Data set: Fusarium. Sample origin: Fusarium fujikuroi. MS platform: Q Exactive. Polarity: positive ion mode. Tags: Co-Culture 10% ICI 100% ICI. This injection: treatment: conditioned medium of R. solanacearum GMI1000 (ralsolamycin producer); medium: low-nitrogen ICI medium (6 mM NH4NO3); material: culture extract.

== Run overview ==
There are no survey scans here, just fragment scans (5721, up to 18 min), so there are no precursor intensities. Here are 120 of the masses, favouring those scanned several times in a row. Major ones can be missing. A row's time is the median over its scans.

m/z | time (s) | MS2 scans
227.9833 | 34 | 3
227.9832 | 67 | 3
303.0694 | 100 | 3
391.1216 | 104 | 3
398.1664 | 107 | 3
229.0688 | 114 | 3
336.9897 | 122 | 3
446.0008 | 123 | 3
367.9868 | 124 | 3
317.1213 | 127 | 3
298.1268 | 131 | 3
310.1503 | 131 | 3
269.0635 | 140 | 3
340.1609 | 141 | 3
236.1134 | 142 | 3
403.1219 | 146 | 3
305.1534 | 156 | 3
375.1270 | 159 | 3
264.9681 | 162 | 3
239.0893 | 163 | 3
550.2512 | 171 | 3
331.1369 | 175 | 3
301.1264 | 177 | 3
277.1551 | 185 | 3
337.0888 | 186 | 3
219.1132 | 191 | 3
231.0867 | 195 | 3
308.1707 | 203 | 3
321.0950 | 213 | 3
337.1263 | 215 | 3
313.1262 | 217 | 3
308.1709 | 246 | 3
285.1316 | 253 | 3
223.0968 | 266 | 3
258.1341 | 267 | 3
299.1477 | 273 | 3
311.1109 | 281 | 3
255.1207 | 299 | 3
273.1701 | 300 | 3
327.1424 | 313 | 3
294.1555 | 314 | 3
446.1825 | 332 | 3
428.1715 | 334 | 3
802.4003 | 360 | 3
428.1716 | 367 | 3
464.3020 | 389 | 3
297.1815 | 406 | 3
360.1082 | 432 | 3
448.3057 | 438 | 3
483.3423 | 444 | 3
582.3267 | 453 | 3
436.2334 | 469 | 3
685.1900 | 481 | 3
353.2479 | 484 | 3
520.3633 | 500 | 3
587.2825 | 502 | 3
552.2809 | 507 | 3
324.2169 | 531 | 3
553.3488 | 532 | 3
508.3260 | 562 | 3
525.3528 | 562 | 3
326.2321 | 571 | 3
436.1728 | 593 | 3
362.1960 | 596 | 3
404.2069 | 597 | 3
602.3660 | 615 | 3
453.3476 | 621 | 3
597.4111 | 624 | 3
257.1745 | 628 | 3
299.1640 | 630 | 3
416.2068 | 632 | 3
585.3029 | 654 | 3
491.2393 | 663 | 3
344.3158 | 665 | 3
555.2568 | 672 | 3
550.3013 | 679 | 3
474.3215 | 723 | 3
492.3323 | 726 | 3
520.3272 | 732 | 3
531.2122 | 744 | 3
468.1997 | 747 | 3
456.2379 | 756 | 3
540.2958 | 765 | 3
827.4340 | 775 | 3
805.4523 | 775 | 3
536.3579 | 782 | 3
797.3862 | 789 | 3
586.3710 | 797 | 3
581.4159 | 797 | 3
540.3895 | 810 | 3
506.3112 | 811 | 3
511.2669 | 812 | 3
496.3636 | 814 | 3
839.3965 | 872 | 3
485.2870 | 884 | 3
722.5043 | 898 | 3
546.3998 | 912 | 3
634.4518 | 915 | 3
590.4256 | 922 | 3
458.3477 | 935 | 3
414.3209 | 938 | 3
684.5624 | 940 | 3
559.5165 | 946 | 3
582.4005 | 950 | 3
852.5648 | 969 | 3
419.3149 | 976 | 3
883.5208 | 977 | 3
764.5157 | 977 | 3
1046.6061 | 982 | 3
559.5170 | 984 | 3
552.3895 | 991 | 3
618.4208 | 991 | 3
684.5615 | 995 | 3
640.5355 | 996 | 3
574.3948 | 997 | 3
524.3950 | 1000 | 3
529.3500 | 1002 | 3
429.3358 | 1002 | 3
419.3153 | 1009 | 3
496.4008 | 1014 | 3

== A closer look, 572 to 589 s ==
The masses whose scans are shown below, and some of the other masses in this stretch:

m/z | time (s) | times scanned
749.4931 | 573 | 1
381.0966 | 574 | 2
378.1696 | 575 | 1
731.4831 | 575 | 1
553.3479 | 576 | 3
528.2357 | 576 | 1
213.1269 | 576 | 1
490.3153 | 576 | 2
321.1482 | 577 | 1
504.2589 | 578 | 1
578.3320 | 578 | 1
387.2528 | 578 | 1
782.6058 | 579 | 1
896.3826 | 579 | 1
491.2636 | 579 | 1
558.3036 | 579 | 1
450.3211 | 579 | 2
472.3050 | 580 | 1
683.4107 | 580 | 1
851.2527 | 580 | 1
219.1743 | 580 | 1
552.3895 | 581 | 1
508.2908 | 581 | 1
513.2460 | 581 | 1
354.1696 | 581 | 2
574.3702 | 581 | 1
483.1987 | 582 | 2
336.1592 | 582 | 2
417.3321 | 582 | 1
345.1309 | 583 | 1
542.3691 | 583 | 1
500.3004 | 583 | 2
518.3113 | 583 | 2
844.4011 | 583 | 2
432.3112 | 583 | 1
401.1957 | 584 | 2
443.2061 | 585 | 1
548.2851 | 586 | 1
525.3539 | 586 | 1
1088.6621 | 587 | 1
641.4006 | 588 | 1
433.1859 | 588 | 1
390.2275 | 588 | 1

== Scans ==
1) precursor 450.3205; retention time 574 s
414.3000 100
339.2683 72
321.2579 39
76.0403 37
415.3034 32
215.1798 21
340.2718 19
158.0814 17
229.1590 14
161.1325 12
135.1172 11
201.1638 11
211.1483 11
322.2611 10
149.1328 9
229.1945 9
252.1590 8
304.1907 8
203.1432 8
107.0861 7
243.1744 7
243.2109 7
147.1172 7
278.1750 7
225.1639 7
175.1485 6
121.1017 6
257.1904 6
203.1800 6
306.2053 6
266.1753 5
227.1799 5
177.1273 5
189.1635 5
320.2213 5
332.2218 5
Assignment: Glycoursodeoxycholic acid, CC(CCC(=O)NCC(=O)O)C1CCC2C3C(O)CC4CC(O)CCC4(C)C3CCC12C or a close isomer (C26H43NO5, [M+H]+). (p = 0.95). Likely class: Steroids and steroid derivatives.
Annotated peaks: 76.0403 = C2H6NO2+ | 107.0861 = C8H11+ | 121.1017 = C9H13+ | 135.1172 = C10H15+ | 147.1172 = C11H15+ | 149.1328 = C11H17+ | 158.0814 = C7H12NO3+ | 161.1325 = C12H17+ | 175.1485 = C13H19+ | 177.1273 = C12H17O+ | 189.1635 = C14H21+ | 201.1638 = C15H21+ | 203.1432 = C14H19O+ | 203.1800 = C15H23+ | 211.1483 = C16H19+ | 215.1798 = C16H23+ | 225.1639 = C17H21+ | 227.1799 = C17H23+ | 229.1590 = C16H21O+ | 243.1744 = C17H23O+ | 243.2109 = C18H27+ | 252.1590 = C14H22NO3+ | 257.1904 = C18H25O+ | 266.1753 = C15H24NO3+ | 278.1750 = C16H24NO3+ | 304.1907 = C18H26NO3+ | 321.2579 = C24H33+ | 332.2218 = C20H30NO3+ | 339.2683 = C24H35O+ | 414.3000 = C26H40NO3+ (2 H2O lost)

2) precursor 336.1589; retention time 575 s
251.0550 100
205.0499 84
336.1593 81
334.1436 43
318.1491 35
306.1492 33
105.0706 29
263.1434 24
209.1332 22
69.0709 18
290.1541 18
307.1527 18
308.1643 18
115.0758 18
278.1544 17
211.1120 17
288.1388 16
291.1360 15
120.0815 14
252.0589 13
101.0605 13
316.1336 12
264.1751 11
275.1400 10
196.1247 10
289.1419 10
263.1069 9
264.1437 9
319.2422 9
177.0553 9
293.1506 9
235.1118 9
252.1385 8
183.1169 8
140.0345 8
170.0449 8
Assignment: Tentative composition C21H22NO3+. This scan alone may not settle the call. (p = 0.77).
Annotated peaks: 69.0709 = C5H9+ | 101.0605 = C5H9O2+ | 105.0706 = C8H9+ | 115.0758 = C6H11O2+ | 120.0815 = C8H10N+ | 140.0345 = C6H6NO3+ | 177.0553 = C10H9O3+ | 183.1169 = C14H15+ | 209.1332 = C16H17+ | 211.1120 = C15H15O+ | 235.1118 = C17H15O+ | 252.1385 = C17H18NO+ (C4H4O2 lost) | 263.1069 = C18H15O2+ (C3H7NO lost) | 263.1434 = C19H19O+ (C2H3NO2 lost) | 264.1751 = C19H22N+ (C2O3 lost) | 278.1544 = C19H20NO+ (C2H2O2 lost) | 288.1388 = C20H18NO+ (CH4O2 lost) | 290.1541 = C20H20NO+ (CH2O2 lost) | 306.1492 = C20H20NO2+ (CH2O lost) | 308.1643 = C20H22NO2+ (CO lost) | 318.1491 = C21H20NO2+ (H2O lost) | 336.1593 = C21H22NO3+ (precursor)

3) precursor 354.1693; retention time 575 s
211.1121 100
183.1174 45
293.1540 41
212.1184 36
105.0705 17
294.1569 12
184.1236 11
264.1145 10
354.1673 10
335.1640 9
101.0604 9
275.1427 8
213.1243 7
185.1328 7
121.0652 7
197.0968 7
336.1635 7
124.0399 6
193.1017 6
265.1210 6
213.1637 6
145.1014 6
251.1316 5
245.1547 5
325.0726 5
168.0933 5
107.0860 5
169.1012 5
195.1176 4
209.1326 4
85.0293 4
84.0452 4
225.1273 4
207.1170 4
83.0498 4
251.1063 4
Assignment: Composition C21H24NO4+; not identified further. May be an in-source fragment. (p = 0.93).
Annotated peaks: 84.0452 = C4H6NO+ | 85.0293 = C4H5O2+ | 101.0604 = C5H9O2+ | 105.0705 = C8H9+ | 107.0860 = C8H11+ | 121.0652 = C8H9O+ | 124.0399 = C6H6NO2+ | 145.1014 = C11H13+ | 169.1012 = C13H13+ | 183.1174 = C14H15+ | 185.1328 = C14H17+ | 193.1017 = C15H13+ | 195.1176 = C15H15+ | 197.0968 = C14H13O+ | 207.1170 = C16H15+ | 209.1326 = C16H17+ | 211.1121 = C15H15O+ | 213.1637 = C16H21+ | 225.1273 = C16H17O+ | 245.1547 = C16H21O2+ | 264.1145 = C18H16O2+• | 275.1427 = C20H19O+ (CH5NO3 lost) | 293.1540 = C20H21O2+ (CH3NO2 lost) | 354.1673 = C21H24NO4+ (precursor)

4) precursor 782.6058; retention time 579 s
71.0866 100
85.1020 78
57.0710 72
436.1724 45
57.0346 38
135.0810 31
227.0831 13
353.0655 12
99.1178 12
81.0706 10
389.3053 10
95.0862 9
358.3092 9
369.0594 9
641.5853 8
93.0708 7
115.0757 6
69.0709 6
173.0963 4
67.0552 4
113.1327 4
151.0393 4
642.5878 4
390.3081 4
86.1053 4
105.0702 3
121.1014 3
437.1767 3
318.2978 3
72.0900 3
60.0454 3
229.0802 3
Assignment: Tentative composition C45H85NO7P+. (p = 0.78). Likely class: Glycerophospholipids.
Annotated peaks: 57.0346 = C3H5O+ | 57.0710 = C4H9+ | 67.0552 = C5H7+ | 69.0709 = C5H9+ | 71.0866 = C5H11+ | 81.0706 = C6H9+ | 85.1020 = C6H13+ | 93.0708 = C7H9+ | 95.0862 = C7H11+ | 99.1178 = C7H15+ | 115.0757 = C6H11O2+ | 135.0810 = C9H11O+ | 173.0963 = C12H13O+ | 227.0831 = C11H16O3P+ | 389.3053 = C25H41O3+ | 641.5853 = C43H77O3+

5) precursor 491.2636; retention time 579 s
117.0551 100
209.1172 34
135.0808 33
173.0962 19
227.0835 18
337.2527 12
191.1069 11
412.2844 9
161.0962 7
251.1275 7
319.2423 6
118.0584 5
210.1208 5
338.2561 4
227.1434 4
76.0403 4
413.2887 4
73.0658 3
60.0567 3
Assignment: C27H39O8+; most likely C27H38O8 as [M+H]+. No structure assigned. (p = 0.99). Likely class: Benzene and substituted derivatives.
Annotated peaks: 117.0551 = C5H9O3+ | 135.0808 = C9H11O+ | 161.0962 = C11H13O+ | 173.0962 = C12H13O+ | 191.1069 = C12H15O2+ | 209.1172 = C12H17O3+ | 227.1434 = C16H19O+ | 251.1275 = C14H19O4+ | 319.2423 = C24H31+ | 337.2527 = C24H33O+

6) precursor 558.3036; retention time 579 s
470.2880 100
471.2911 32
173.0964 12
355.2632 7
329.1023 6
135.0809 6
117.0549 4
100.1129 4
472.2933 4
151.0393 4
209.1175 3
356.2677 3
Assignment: Tentative composition C29H45NNaO8+. Another ion of the same compound would help confirm this. (p = 0.90).
Annotated peaks: 100.1129 = C6H14N+ | 117.0549 = C5H9O3+ | 135.0809 = C9H11O+ | 151.0393 = C8H7O3+ | 173.0964 = C12H13O+ | 470.2880 = C26H41NNaO5+ (C3H4O3 lost)

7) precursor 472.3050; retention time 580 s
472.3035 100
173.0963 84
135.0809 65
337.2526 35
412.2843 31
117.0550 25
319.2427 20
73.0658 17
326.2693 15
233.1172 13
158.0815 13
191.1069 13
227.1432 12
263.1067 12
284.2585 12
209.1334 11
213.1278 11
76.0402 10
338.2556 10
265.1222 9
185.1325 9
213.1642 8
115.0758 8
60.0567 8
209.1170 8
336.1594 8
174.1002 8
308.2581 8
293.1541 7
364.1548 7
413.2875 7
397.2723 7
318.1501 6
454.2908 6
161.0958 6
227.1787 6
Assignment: C26H43NNaO5+; most likely C26H43NO5 as [M+Na]+. No structure assigned. This scan alone may not settle the call. (p = 0.77).
Annotated peaks: 73.0658 = C4H9O+ | 76.0402 = C2H6NO2+ | 115.0758 = C6H11O2+ | 117.0550 = C5H9O3+ | 135.0809 = C9H11O+ | 158.0815 = C7H12NO3+ | 161.0958 = C11H13O+ | 173.0963 = C12H13O+ | 185.1325 = C14H17+ | 191.1069 = C12H15O2+ | 209.1170 = C12H17O3+ | 209.1334 = C16H17+ | 213.1278 = C15H17O+ | 213.1642 = C16H21+ | 227.1432 = C16H19O+ | 233.1172 = C14H17O3+ | 284.2585 = C17H34NO2+ | 319.2427 = C24H31+ | 326.2693 = C19H36NO3+ | 397.2723 = C24H38NaO3+ (C2H5NO2 lost) | 412.2843 = C24H39NNaO3+ (C2H4O2 lost) | 472.3035 = C26H43NNaO5+ (precursor)
Chance of each structure for C26H43NO5 [M+Na]+: glycodeoxycholic acid, CC(CCC(=O)NCC(=O)O)C1CCC2C3CCC4CC(O)CCC4(C)C3CC(O)C12C (0.11) | Glycohyodeoxycholic acid, CC(CCC(=O)NCC(=O)O)C1CCC2C3CC(O)C4CC(O)CCC4(C)C3CCC12C (0.07) | CC(CCC(=O)O)C1CCC2C3C(O)CC4CC(OC(=O)CN)CCC4(C)C3CCC12C (0.07) | Glycoursodeoxycholic acid, CC(CCC(=O)NCC(=O)O)C1CCC2C3C(O)CC4CC(O)CCC4(C)C3CCC12C (0.03) | not listed (0.72)

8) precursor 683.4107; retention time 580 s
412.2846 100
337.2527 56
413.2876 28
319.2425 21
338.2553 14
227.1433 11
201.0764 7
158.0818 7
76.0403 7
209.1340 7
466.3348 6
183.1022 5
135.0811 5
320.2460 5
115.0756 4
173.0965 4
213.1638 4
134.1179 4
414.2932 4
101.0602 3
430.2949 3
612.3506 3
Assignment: Tentative formulas, best first: C35H59N2O11+, score 0.17. Small ions: 158.0818 C7H12NO3+, 76.0403 C2H6NO2+.

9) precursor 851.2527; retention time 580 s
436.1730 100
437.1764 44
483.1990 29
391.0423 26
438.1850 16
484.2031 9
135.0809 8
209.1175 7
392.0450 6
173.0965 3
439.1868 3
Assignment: Tentative composition C44H44NaO16+. (p = 0.63).
Annotated peaks: 135.0809 = C9H11O+ | 209.1175 = C12H17O3+ | 391.0423 = C19H12NaO8+ | 438.1850 = C29H26O4+•

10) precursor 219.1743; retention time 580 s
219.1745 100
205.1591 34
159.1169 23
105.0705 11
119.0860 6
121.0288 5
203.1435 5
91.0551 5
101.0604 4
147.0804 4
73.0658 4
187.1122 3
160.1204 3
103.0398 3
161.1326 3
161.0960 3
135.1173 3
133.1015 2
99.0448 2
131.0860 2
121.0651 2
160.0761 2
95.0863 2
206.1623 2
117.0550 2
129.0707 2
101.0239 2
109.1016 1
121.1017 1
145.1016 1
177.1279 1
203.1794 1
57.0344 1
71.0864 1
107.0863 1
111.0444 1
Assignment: Composition C15H23O+; not identified further. (p = 1.00).
Annotated peaks: 73.0658 = C4H9O+ | 91.0551 = C7H7+ | 95.0863 = C7H11+ | 105.0705 = C8H9+ | 109.1016 = C8H13+ | 119.0860 = C9H11+ | 121.0651 = C8H9O+ (C7H14 lost) | 121.1017 = C9H13+ (C6H10O lost) | 131.0860 = C10H11+ (C5H12O lost) | 133.1015 = C10H13+ (C5H10O lost) | 135.1173 = C10H15+ (C5H8O lost) | 145.1016 = C11H13+ (C4H10O lost) | 147.0804 = C10H11O+ (C5H12 lost) | 159.1169 = C12H15+ (C3H8O lost) | 161.0960 = C11H13O+ (C4H10 lost) | 161.1326 = C12H17+ (C3H6O lost) | 203.1435 = C14H19O+ (CH4 lost) | 205.1591 = C14H21O+ (CH2 lost) | 219.1745 = C15H23O+ (precursor)
Chance of each structure for C15H24O2 [M+H-H2O]+: 2,6-di-tert-butyl-4-methoxyphenol, COc1cc(C(C)(C)C)c(O)c(C(C)(C)C)c1 (0.12) | 3,5-Di-tert-butyl-4-hydroxybenzyl alcohol, CC(C)(C)c1cc(CO)cc(C(C)(C)C)c1O (0.10) | not listed (0.78)

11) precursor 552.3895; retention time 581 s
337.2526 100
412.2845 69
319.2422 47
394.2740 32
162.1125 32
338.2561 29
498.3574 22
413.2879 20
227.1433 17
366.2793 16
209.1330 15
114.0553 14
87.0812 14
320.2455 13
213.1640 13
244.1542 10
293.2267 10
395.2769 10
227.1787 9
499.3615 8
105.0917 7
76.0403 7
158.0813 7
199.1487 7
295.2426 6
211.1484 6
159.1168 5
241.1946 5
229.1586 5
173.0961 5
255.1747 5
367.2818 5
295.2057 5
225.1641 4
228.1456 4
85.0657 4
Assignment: C31H54NO7+; most likely C31H53NO7 as [M+H]+. No structure assigned. (p = 0.97). Likely class: Steroids and steroid derivatives.
Annotated peaks: 76.0403 = C2H6NO2+ | 85.0657 = C5H9O+ | 87.0812 = C5H11O+ | 105.0917 = C5H13O2+ | 114.0553 = C5H8NO2+ | 158.0813 = C7H12NO3+ | 159.1168 = C12H15+ | 162.1125 = C7H16NO3+ | 173.0961 = C12H13O+ | 199.1487 = C15H19+ | 209.1330 = C16H17+ | 211.1484 = C16H19+ | 213.1640 = C16H21+ | 225.1641 = C17H21+ | 227.1433 = C16H19O+ | 229.1586 = C16H21O+ | 241.1946 = C18H25+ | 244.1542 = C12H22NO4+ | 255.1747 = C18H23O+ | 293.2267 = C22H29+ | 295.2057 = C21H27O+ | 295.2426 = C22H31+ | 366.2793 = C22H38O4+• | 394.2740 = C23H38O5+• | 412.2845 = C23H40O6+• | 498.3574 = C31H48NO4+ (3 H2O lost)

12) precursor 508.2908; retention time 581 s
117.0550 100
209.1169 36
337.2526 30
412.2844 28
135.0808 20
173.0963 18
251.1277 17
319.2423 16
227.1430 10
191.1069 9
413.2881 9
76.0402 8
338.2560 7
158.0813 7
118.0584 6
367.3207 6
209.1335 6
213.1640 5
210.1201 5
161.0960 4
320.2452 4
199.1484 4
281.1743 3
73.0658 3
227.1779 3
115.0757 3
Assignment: Elutes with scan 5, and together they fit one molecule, C27H38O8, as [M+H]+ there and [M+NH4]+ here. So this ion is probably C27H42NO8+.
Annotated peaks: 117.0550 = C5H9O3+ | 135.0808 = C9H11O+ | 158.0813 = C7H12NO3+ | 161.0960 = C11H13O+ | 173.0963 = C12H13O+ | 191.1069 = C12H15O2+ | 209.1169 = C12H17O3+ | 209.1335 = C16H17+ | 213.1640 = C16H21+ | 227.1430 = C16H19O+ | 251.1277 = C14H19O4+ | 319.2423 = C24H31+ | 337.2526 = C24H33O+ | 412.2844 = C26H38NO3+ (CH4O5 lost)

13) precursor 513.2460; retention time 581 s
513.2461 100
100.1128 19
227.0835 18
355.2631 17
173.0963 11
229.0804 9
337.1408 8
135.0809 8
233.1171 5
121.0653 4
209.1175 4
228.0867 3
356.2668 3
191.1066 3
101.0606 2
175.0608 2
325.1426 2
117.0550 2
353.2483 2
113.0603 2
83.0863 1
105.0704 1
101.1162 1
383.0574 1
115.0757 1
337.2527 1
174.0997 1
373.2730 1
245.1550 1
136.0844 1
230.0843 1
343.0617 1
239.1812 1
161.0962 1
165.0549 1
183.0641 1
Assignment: Appears at about the same time as scan 5, and together they fit one molecule, C27H38O8, as [M+H]+ there and [M+Na]+ here. So this ion is probably C27H38NaO8+.
Annotated peaks: 83.0863 = C6H11+ | 101.0606 = C5H9O2+ | 105.0704 = C8H9+ | 113.0603 = C6H9O2+ | 115.0757 = C6H11O2+ | 117.0550 = C5H9O3+ | 121.0653 = C8H9O+ | 135.0809 = C9H11O+ | 161.0962 = C11H13O+ | 173.0963 = C12H13O+ | 175.0608 = C7H11O5+ | 191.1066 = C12H15O2+ | 209.1175 = C12H17O3+ | 233.1171 = C14H17O3+ | 239.1812 = C18H23+ | 245.1550 = C16H21O2+ | 325.1426 = C18H22NaO4+ | 337.1408 = C19H22NaO4+ | 353.2483 = C24H33O2+ | 513.2461 = C27H38NaO8+ (precursor)

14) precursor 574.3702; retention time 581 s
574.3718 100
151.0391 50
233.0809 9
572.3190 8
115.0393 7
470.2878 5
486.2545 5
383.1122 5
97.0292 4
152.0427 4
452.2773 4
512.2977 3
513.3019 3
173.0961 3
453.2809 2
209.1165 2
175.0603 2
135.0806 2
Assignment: Elutes with scan 11, and together they fit one molecule, C31H53NO7, as [M+H]+ there and [M+Na]+ here. The ion is then C31H53NNaO7+.
Annotated peaks: 97.0292 = C5H5O2+ | 115.0393 = C5H7O3+ | 151.0391 = C8H7O3+ | 173.0961 = C12H13O+ | 233.0809 = C13H13O4+ | 470.2878 = C26H41NNaO5+ | 574.3718 = C31H53NNaO7+ (precursor)

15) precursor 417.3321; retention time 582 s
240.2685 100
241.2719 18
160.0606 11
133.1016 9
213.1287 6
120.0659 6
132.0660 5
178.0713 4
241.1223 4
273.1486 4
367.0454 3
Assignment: Tentative formulas, best first: C22H45N2O5+, score 0.48. Small ions: 133.1016 C10H13+, 120.0659 C4H10NO3+.

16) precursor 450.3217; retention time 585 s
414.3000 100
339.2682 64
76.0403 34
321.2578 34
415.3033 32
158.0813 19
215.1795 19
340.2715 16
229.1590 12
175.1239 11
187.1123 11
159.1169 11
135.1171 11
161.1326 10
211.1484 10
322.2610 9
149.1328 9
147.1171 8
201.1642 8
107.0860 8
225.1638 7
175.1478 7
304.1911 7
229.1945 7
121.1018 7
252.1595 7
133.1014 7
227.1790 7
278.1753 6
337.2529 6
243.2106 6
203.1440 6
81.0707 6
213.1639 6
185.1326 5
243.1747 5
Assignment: Formula C26H43NO5, ion [M+H]+. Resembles Glycoursodeoxycholic acid (C1CC2(C)C(C(C)CCC(=O)NCC(=O)O)CCC2C2C(O)CC3CC(O)CCC3(C)C12) but not peak for peak; possibly an isomer. The spectrum does not separate it from glycodeoxycholic acid (CC(CCC(=O)NCC(=O)O)C1CCC2C3CCC4CC(O)CCC4(C)C3CC(O)C12C). Belongs to Lipids and lipid-like molecules / Steroids and steroid derivatives.
Annotated peaks: 76.0403 = C2H6NO2+ | 81.0707 = C6H9+ | 107.0860 = C8H11+ | 121.1018 = C9H13+ | 133.1014 = C10H13+ | 135.1171 = C10H15+ | 147.1171 = C11H15+ | 149.1328 = C11H17+ | 158.0813 = C7H12NO3+ | 159.1169 = C12H15+ | 161.1326 = C12H17+ | 175.1478 = C13H19+ | 185.1326 = C14H17+ | 201.1642 = C15H21+ | 203.1440 = C14H19O+ | 211.1484 = C16H19+ | 213.1639 = C16H21+ | 215.1795 = C16H23+ | 225.1638 = C17H21+ | 227.1790 = C17H23+ | 229.1590 = C16H21O+ | 243.2106 = C18H27+ | 304.1911 = C18H26NO3+ | 321.2578 = C24H33+ | 339.2682 = C24H35O+ | 414.3000 = C26H40NO3+ (2 H2O lost)

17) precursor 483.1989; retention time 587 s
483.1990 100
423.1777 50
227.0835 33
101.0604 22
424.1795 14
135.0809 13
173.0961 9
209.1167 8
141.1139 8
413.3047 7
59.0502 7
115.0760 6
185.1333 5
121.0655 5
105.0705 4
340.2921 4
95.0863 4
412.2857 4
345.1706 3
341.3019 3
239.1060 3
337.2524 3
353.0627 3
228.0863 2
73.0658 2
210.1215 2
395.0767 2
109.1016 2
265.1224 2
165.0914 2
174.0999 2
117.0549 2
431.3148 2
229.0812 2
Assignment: C25H32NaO8+; most likely C25H32O8 as [M+Na]+. No structure assigned. (p = 0.91). Likely class: Benzene and substituted derivatives. Another ion of the same compound would help confirm this.
Annotated peaks: 59.0502 = C3H7O+ | 73.0658 = C4H9O+ | 95.0863 = C7H11+ | 101.0604 = C5H9O2+ | 105.0705 = C8H9+ | 115.0760 = C6H11O2+ | 121.0655 = C8H9O+ | 135.0809 = C9H11O+ | 173.0961 = C12H13O+ | 185.1333 = C14H17+ | 239.1060 = C14H16NaO2+ | 345.1706 = C20H25O5+ | 353.0627 = C17H14NaO7+ | 423.1777 = C23H28NaO6+ (C2H4O2 lost) | 483.1990 = C25H32NaO8+ (precursor)

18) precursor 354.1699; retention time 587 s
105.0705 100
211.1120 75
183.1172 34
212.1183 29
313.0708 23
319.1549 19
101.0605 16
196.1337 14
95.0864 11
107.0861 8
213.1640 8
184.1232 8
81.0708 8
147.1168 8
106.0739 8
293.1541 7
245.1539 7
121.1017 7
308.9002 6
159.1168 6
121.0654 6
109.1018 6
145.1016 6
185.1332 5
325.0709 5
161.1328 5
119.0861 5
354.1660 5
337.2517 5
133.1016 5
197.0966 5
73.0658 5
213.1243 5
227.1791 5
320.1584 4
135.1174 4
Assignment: Composition C21H24NO4+; not identified further. Another ion of the same compound would help confirm this. (p = 0.92).
Annotated peaks: 73.0658 = C4H9O+ | 81.0708 = C6H9+ | 95.0864 = C7H11+ | 101.0605 = C5H9O2+ | 105.0705 = C8H9+ | 107.0861 = C8H11+ | 109.1018 = C8H13+ | 119.0861 = C9H11+ | 121.0654 = C8H9O+ | 121.1017 = C9H13+ | 133.1016 = C10H13+ | 135.1174 = C10H15+ | 145.1016 = C11H13+ | 147.1168 = C11H15+ | 159.1168 = C12H15+ | 161.1328 = C12H17+ | 183.1172 = C14H15+ | 185.1332 = C14H17+ | 196.1337 = C11H18NO2+ | 197.0966 = C14H13O+ | 211.1120 = C15H15O+ | 213.1640 = C16H21+ | 245.1539 = C16H21O2+ | 293.1541 = C20H21O2+ (CH3NO2 lost)

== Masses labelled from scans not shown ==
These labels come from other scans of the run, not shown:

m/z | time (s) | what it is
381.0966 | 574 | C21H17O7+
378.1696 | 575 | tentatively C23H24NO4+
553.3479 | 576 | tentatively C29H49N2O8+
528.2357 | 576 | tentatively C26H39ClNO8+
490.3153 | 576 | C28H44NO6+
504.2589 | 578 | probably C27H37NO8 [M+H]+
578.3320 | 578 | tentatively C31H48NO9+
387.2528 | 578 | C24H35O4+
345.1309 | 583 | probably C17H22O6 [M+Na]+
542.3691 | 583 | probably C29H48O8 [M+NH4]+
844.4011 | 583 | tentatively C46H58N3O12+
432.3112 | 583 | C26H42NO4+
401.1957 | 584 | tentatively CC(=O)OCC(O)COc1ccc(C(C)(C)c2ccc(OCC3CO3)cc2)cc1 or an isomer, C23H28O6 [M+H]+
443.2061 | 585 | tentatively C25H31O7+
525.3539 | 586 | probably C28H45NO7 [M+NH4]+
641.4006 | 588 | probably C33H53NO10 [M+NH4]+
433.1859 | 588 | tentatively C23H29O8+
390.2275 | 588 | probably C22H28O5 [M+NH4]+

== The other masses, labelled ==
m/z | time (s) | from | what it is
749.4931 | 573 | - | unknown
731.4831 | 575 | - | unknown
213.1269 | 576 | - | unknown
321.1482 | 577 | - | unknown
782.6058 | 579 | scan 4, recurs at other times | tentatively C45H85NO7P+ (perhaps background, or a peak's tail)
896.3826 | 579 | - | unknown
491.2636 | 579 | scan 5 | probably C27H38O8 [M+H]+
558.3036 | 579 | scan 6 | tentatively C29H45NNaO8+
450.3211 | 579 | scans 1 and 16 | Glycoursodeoxycholic acid or an isomer, C26H43NO5 [M+H]+
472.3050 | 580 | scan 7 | probably C26H43NO5 [M+Na]+
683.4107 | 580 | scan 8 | unknown
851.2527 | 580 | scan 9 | tentatively C44H44NaO16+
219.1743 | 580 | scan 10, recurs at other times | C15H23O+ (perhaps background, or a peak's tail)
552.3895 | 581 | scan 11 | probably C31H53NO7 [M+H]+
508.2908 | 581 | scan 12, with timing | probably [M+NH4]+ of the molecule that gives 491.2636 (C27H38O8)
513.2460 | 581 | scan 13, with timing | probably [M+Na]+ of the molecule that gives 491.2636 (C27H38O8)
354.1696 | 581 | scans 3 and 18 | probably C21H24NO4+
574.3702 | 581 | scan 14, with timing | probably [M+Na]+ of the molecule that gives 552.3895 (C31H53NO7)
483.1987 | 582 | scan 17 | probably C25H32O8 [M+Na]+
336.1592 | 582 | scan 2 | tentatively C21H22NO3+
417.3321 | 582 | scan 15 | unknown
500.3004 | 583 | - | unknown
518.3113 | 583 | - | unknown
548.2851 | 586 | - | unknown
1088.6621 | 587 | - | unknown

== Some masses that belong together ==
- At 579 s, 3 masses probably come from one molecule, C27H38O8: 491.2636 [M+H]+, 513.2460 [M+Na]+ and 508.2908 [M+NH4]+.
- At 581 s, 2 masses probably come from one molecule, C31H53NO7: 552.3895 [M+H]+ and 574.3702 [M+Na]+.